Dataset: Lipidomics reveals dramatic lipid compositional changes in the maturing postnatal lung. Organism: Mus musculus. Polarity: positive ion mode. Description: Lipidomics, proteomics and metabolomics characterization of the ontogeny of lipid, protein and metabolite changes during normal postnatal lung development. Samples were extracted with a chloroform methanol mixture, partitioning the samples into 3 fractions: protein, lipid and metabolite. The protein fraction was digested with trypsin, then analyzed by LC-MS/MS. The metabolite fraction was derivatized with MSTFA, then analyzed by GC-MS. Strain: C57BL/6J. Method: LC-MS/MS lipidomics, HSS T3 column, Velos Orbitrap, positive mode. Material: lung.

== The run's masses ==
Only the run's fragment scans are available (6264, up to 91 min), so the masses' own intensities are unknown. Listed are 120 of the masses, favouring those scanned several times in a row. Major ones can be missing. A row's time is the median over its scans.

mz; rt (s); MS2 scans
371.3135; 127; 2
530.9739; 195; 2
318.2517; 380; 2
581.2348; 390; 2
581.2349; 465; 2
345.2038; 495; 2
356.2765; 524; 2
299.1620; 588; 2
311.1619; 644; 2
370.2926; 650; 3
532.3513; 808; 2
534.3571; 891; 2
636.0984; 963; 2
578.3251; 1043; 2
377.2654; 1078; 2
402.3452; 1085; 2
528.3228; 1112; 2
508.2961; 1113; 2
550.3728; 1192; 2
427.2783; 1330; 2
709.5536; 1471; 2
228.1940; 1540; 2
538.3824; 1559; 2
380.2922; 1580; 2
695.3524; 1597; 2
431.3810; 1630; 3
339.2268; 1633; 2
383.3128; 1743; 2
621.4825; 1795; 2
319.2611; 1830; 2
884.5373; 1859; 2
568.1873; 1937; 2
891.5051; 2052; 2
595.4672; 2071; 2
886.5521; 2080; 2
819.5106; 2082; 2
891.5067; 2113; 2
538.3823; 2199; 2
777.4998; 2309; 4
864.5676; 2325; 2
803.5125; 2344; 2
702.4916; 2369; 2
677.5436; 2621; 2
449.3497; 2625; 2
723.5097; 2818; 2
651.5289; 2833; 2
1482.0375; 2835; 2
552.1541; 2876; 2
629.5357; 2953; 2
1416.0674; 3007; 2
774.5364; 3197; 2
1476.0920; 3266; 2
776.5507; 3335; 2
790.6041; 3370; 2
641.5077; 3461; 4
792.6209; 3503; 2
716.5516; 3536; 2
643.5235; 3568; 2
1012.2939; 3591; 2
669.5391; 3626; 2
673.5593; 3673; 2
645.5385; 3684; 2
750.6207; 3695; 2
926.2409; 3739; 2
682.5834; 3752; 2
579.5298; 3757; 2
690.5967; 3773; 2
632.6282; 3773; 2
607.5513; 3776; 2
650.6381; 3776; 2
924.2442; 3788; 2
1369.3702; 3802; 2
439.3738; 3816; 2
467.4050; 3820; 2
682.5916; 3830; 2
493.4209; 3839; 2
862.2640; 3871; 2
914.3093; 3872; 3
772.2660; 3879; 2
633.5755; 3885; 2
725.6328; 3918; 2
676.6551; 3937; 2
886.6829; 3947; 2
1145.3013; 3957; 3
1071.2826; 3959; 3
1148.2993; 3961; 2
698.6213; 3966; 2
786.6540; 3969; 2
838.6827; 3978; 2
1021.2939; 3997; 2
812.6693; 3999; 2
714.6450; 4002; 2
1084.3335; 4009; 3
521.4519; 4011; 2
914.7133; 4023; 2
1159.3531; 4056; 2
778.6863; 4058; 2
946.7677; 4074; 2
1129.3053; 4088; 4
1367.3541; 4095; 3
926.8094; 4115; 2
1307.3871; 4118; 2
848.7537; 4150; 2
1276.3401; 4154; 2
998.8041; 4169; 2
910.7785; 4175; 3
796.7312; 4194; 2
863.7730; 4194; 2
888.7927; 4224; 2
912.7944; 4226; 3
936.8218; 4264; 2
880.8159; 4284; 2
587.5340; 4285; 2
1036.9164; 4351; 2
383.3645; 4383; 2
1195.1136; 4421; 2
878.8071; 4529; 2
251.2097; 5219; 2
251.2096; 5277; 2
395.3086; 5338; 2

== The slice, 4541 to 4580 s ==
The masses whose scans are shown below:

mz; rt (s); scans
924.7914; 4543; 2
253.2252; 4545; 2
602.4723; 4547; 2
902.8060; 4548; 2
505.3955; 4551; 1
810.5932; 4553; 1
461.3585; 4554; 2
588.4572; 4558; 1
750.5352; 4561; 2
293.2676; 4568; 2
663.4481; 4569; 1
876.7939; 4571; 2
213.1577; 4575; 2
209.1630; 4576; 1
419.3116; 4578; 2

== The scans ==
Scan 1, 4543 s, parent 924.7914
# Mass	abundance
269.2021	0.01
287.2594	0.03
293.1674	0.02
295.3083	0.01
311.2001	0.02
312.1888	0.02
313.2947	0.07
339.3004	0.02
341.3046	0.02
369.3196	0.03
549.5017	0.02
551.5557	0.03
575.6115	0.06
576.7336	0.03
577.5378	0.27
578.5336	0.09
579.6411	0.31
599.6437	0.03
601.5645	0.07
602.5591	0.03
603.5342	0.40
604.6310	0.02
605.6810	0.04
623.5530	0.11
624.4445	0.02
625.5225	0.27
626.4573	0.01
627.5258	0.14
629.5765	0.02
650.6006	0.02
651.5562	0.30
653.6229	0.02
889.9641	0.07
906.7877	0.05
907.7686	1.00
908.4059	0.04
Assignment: Ion formula C57H107NNaO6+; adduct and structure open. This ion alone may not settle the call. Confidence 0.95.
Annotated peaks:
  575.6115 = C40H79O+
  579.6411 = C40H83O+
  623.5530 = C37H76NaO5+
  627.5258 = C39H72NaO4+
  907.7686 = C57H104NaO6+

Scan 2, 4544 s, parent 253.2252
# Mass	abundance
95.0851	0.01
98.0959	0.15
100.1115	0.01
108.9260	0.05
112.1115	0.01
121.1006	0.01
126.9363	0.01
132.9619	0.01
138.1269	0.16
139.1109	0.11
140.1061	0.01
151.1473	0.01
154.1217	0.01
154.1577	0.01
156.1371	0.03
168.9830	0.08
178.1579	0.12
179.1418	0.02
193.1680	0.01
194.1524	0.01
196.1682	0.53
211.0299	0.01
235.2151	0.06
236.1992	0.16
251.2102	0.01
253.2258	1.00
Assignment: Ion formula C15H29N2O+; adduct and structure open. Confidence 0.99.
Annotated peaks:
  98.0959 = C6H12N+
  138.1269 = C9H16N+
  139.1109 = C9H15O+
  156.1371 = C9H18NO+
  178.1579 = C12H20N+
  196.1682 = C12H22NO+
  235.2151 = C15H27N2+
  236.1992 = C15H26NO+
  253.2258 = C15H29N2O+ precursor

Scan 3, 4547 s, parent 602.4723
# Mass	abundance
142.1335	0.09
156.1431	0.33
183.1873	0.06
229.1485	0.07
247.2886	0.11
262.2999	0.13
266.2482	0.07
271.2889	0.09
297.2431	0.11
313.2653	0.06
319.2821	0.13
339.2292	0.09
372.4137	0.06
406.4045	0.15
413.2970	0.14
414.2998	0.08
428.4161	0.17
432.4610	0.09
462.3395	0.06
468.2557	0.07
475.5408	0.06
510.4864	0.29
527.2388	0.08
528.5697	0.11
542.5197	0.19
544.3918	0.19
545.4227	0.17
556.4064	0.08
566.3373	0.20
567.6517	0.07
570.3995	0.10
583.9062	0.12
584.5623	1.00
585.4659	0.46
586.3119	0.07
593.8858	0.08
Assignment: Best ion formula, uncertain: C37H64NO5+. This scan alone may not settle the call.

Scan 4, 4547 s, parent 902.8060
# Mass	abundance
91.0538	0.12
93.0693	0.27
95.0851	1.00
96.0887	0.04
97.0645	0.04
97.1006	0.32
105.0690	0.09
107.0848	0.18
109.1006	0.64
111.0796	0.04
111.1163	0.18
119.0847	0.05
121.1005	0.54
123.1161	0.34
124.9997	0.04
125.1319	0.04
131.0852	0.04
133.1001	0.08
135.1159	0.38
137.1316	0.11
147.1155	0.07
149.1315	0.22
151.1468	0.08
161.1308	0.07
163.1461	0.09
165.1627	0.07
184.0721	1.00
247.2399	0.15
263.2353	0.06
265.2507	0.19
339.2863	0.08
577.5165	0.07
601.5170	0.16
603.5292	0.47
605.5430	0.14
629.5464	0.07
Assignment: [M+NH4]+ of TG 54:3, C57H104O6 (rule-based lipid annotation).
Annotated peaks:
  91.0538 = C7H7+
  93.0693 = C7H9+
  95.0851 = C7H11+
  97.0645 = C6H9O+
  97.1006 = C7H13+
  105.0690 = C8H9+
  107.0848 = C8H11+
  109.1006 = C8H13+
  111.0796 = C7H11O+
  111.1163 = C8H15+
  119.0847 = C9H11+
  121.1005 = C9H13+
  123.1161 = C9H15+
  125.1319 = C9H17+
  131.0852 = C10H11+
  133.1001 = C10H13+
  135.1159 = C10H15+
  137.1316 = C10H17+
  147.1155 = C11H15+
  149.1315 = C11H17+
  151.1468 = C11H19+
  161.1308 = C12H17+
  165.1627 = C12H21+
  247.2399 = C18H31+
  263.2353 = C18H31O+
  265.2507 = C18H33O+
  339.2863 = C21H39O3+
  577.5165 = C37H69O4+
  601.5170 = C39H69O4+
  603.5292 = C39H71O4+
  629.5464 = C41H73O4+

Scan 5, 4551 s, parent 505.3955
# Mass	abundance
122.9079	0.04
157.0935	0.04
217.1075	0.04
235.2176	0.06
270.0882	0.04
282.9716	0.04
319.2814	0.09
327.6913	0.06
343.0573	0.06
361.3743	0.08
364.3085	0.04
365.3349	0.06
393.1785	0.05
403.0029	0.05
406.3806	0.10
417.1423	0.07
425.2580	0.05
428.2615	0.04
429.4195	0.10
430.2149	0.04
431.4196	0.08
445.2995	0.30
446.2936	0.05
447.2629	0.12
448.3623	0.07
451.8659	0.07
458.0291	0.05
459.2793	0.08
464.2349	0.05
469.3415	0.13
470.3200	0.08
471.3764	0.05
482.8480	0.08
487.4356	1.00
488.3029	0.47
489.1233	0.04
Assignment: Best ion formula, uncertain: C30H53N2O4+. This scan alone may not settle the call. Some main peaks are unassigned, so the spectrum may be mixed.

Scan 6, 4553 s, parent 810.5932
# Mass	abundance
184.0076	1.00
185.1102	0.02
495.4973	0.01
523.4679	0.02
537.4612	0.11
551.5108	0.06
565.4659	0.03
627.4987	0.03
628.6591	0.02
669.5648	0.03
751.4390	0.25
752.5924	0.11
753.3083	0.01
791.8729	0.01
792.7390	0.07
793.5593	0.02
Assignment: Best ion formula, uncertain: C46H85NO8P+.

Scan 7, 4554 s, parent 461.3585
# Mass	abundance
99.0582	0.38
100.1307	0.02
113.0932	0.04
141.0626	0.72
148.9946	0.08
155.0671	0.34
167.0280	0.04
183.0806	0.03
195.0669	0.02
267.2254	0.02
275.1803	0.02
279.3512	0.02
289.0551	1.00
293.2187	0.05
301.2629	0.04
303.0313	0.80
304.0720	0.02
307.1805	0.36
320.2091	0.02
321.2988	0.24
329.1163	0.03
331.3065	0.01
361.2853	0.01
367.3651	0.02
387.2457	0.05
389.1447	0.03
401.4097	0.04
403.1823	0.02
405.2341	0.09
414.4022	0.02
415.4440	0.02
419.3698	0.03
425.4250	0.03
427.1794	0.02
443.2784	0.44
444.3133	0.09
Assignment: Best ion formula, uncertain: C29H49O4+. This scan alone may not settle the call. Some main peaks are unassigned, so the spectrum may be mixed.

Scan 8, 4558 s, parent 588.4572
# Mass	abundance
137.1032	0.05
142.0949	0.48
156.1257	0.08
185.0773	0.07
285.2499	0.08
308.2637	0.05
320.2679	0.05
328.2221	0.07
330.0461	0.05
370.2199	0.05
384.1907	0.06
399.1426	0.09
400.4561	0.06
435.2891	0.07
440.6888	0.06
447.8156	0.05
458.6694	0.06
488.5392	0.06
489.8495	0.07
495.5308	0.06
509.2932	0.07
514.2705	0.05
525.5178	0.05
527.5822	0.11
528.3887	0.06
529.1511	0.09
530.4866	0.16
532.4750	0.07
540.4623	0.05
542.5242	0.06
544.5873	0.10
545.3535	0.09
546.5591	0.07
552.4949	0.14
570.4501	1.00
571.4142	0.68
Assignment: Best ion formula, uncertain: C36H62NO5+.

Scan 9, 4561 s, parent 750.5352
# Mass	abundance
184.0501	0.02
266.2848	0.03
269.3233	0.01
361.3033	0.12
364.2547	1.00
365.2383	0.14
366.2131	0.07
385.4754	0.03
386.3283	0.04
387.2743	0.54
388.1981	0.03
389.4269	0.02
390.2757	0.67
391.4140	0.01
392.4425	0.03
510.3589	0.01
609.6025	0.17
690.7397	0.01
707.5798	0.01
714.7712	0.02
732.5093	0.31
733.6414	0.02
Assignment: Ion formula C43H77NO7P+; adduct and structure open.

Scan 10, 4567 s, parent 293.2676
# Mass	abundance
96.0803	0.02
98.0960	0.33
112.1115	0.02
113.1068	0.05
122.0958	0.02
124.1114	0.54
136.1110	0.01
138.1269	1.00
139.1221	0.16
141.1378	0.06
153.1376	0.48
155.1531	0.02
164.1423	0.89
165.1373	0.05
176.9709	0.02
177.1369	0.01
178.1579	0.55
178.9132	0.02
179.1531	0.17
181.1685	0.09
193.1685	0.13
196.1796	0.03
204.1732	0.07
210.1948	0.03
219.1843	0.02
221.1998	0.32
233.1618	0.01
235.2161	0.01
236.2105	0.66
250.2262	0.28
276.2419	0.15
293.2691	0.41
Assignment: C17H33N4+; most likely C17H32N4 as [M+H]+. No structure assigned. Confidence 0.95.
Annotated peaks:
  98.0960 = C6H12N+
  113.1068 = C6H13N2+
  124.1114 = C8H14N+
  138.1269 = C9H16N+
  139.1221 = C8H15N2+
  141.1378 = C8H17N2+
  153.1376 = C9H17N2+
  164.1423 = C11H18N+
  165.1373 = C10H17N2+
  178.1579 = C12H20N+
  179.1531 = C11H19N2+
  181.1685 = C11H21N2+
  193.1685 = C12H21N2+
  204.1732 = C14H22N+
  221.1998 = C14H25N2+
  236.2105 = C14H26N3+
  250.2262 = C15H28N3+
  276.2419 = C17H30N3+
  293.2691 = C17H33N4+ precursor

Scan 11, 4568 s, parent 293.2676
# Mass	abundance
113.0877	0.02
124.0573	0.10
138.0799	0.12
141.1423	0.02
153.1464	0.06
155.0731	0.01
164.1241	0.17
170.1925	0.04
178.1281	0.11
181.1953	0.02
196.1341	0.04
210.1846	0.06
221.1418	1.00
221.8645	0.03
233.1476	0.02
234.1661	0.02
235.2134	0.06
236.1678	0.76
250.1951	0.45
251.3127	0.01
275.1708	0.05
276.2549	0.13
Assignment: Ion formula C17H33N4+; adduct and structure open. This scan alone may not settle the call. Some main peaks are unassigned, so the spectrum may be mixed.

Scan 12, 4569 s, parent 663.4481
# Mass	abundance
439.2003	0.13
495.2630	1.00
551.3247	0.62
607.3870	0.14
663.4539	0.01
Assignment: Likely Tris(2,4-di-tert-butylphenyl)phosphate, CC(C)(C)c1ccc(OP(=O)(Oc2ccc(C(C)(C)C)cc2C(C)(C)C)Oc2ccc(C(C)(C)C)cc2C(C)(C)C)c(C(C)(C)C)c1 or a close isomer (C42H63O4P, [M+H]+). Confidence 0.75. Likely class: Organic phosphoric acids and derivatives.
Annotated peaks:
  439.2003 = C26H32O4P+
  495.2630 = C30H40O4P+
  551.3247 = C34H48O4P+
  607.3870 = C38H56O4P+
  663.4539 = C42H64O4P+ precursor
Structure candidates for C42H63O4P [M+H]+, most likely first:
  40% Tris(2,4-di-tert-butylphenyl)phosphate, CC(C)(C)c1ccc(OP(=O)(Oc2ccc(C(C)(C)C)cc2C(C)(C)C)Oc2ccc(C(C)(C)C)cc2C(C)(C)C)c(C(C)(C)C)c1
  4% tris(3,5-ditert-butylphenyl) phosphate, CC(C)(C)c1cc(OP(=O)(Oc2cc(C(C)(C)C)cc(C(C)(C)C)c2)Oc2cc(C(C)(C)C)cc(C(C)(C)C)c2)cc(C(C)(C)C)c1
  56% none of these

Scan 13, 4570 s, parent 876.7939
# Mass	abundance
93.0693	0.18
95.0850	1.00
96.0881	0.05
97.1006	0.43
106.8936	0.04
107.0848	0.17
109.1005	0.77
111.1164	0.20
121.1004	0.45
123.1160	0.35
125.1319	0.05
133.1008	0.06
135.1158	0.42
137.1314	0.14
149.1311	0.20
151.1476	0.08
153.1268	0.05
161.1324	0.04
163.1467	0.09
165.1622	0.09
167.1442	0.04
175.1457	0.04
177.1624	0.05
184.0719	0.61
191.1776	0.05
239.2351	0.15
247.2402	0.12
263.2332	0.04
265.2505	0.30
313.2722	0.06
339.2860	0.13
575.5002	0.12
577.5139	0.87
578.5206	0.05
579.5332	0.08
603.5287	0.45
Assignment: Lipid: TG 52:2 (C55H102O6, [M+NH4]+).
Annotated peaks:
  93.0693 = C7H9+
  95.0850 = C7H11+
  97.1006 = C7H13+
  107.0848 = C8H11+
  109.1005 = C8H13+
  111.1164 = C8H15+
  121.1004 = C9H13+
  123.1160 = C9H15+
  125.1319 = C9H17+
  133.1008 = C10H13+
  135.1158 = C10H15+
  137.1314 = C10H17+
  149.1311 = C11H17+
  151.1476 = C11H19+
  153.1268 = C10H17O+
  161.1324 = C12H17+
  163.1467 = C12H19+
  165.1622 = C12H21+
  177.1624 = C13H21+
  191.1776 = C14H23+
  239.2351 = C16H31O+
  247.2402 = C18H31+
  265.2505 = C18H33O+
  313.2722 = C19H37O3+
  339.2860 = C21H39O3+
  575.5002 = C37H67O4+
  577.5139 = C37H69O4+
  579.5332 = C37H71O4+
  603.5287 = C39H71O4+

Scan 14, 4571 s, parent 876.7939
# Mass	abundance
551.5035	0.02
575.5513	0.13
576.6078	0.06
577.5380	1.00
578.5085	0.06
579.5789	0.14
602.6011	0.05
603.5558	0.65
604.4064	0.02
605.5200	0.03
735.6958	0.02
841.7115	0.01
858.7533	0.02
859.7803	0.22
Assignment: Ion formula C55H106NO6+; adduct and structure open. Confidence 0.97. Likely class: Glycerolipids. This scan alone may not settle the call.
Annotated peaks:
  578.5085 = C36H68NO4+
  603.5558 = C39H73NO3+•

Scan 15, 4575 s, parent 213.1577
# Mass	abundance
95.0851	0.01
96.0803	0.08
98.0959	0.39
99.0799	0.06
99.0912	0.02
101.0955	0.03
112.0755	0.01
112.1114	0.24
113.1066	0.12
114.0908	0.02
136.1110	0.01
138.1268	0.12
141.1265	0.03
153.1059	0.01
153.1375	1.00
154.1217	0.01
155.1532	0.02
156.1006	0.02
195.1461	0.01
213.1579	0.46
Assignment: Ion formula C11H21N2O2+; adduct and structure open. Confidence 0.99.
Annotated peaks:
  96.0803 = C6H10N+
  98.0959 = C6H12N+
  99.0799 = C6H11O+
  112.1114 = C7H14N+
  113.1066 = C6H13N2+
  138.1268 = C9H16N+
  153.1375 = C9H17N2+
  213.1579 = C11H21N2O2+ precursor

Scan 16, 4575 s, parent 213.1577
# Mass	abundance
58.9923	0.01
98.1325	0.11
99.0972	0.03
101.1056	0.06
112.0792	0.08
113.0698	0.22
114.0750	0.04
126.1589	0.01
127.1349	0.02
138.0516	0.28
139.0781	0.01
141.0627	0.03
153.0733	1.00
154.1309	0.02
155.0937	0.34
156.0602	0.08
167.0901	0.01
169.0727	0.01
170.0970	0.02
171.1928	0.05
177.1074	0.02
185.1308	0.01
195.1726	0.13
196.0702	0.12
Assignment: Best ion formula, uncertain: C11H21N2O2+. This scan alone may not settle the call. Some main peaks are unassigned, so the spectrum may be mixed.

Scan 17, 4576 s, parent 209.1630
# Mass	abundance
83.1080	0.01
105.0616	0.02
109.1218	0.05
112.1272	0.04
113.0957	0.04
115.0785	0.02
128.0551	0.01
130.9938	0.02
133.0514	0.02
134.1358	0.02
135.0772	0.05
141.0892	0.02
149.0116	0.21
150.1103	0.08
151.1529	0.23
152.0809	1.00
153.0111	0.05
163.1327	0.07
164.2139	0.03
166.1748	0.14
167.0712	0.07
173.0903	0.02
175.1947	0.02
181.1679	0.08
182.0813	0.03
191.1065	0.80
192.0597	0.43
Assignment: Ion formula C12H21N2O+; adduct and structure open. This scan alone may not settle the call. Some main peaks are unassigned, so the spectrum may be mixed.

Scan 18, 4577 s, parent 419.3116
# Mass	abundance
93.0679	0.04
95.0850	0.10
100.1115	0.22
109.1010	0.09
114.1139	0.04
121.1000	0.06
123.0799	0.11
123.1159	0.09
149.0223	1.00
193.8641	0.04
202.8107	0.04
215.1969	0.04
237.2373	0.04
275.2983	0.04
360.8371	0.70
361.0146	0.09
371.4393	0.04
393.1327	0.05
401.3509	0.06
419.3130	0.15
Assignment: C26H43O4+; most likely C26H42O4 as [M+H]+. No structure assigned. Confidence 0.94. Likely class: Benzene and substituted derivatives.
Annotated peaks:
  95.0850 = C7H11+
  109.1010 = C8H13+
  121.1000 = C9H13+
  123.0799 = C8H11O+
  123.1159 = C9H15+
  149.0223 = C8H5O3+
  419.3130 = C26H43O4+ precursor

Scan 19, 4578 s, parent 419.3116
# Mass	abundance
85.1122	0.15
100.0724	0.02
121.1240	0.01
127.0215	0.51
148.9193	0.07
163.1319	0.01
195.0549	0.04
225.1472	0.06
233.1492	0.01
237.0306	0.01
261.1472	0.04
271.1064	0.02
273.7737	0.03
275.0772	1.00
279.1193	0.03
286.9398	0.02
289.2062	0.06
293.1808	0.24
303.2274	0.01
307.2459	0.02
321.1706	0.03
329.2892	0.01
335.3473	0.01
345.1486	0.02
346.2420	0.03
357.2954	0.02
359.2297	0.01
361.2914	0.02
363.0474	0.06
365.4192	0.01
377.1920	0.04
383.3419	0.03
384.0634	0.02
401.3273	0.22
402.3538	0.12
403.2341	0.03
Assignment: Ion formula C26H43O4+; adduct and structure open. This scan alone may not settle the call. Some main peaks are unassigned, so the spectrum may be mixed.

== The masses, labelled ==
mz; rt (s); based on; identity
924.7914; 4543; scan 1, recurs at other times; probably C57H107NNaO6+ (perhaps background, or a peak's tail)
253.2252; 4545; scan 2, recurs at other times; C15H29N2O+ (perhaps background, or a peak's tail)
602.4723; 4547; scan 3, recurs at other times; tentatively C37H64NO5+ (perhaps background, or a peak's tail)
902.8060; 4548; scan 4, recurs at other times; TG 54:3, C57H104O6 [M+NH4]+ (perhaps background, or a peak's tail)
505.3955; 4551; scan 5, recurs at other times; tentatively C30H53N2O4+ (the spectrum may be mixed) (perhaps background, or a peak's tail)
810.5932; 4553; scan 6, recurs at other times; tentatively C46H85NO8P+ (perhaps background, or a peak's tail)
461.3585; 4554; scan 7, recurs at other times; tentatively C29H49O4+ (the spectrum may be mixed) (perhaps background, or a peak's tail)
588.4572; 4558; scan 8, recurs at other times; tentatively C36H62NO5+ (perhaps background, or a peak's tail)
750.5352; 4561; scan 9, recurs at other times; probably C43H77NO7P+ (perhaps background, or a peak's tail)
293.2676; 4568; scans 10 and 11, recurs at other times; probably C17H32N4 [M+H]+ (perhaps background, or a peak's tail)
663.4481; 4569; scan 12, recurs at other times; likely Tris(2,4-di-tert-butylphenyl)phosphate or an isomer, C42H63O4P [M+H]+, usually a lab contaminant (perhaps background, or a peak's tail)
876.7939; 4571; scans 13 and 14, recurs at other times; TG 52:2, C55H102O6 [M+NH4]+ (perhaps background, or a peak's tail)
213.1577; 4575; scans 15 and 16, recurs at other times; C11H21N2O2+ (perhaps background, or a peak's tail)
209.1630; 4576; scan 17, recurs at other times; probably C12H21N2O+ (the spectrum may be mixed) (perhaps background, or a peak's tail)
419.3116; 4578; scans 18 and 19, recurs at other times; probably C26H42O4 [M+H]+ (perhaps background, or a peak's tail)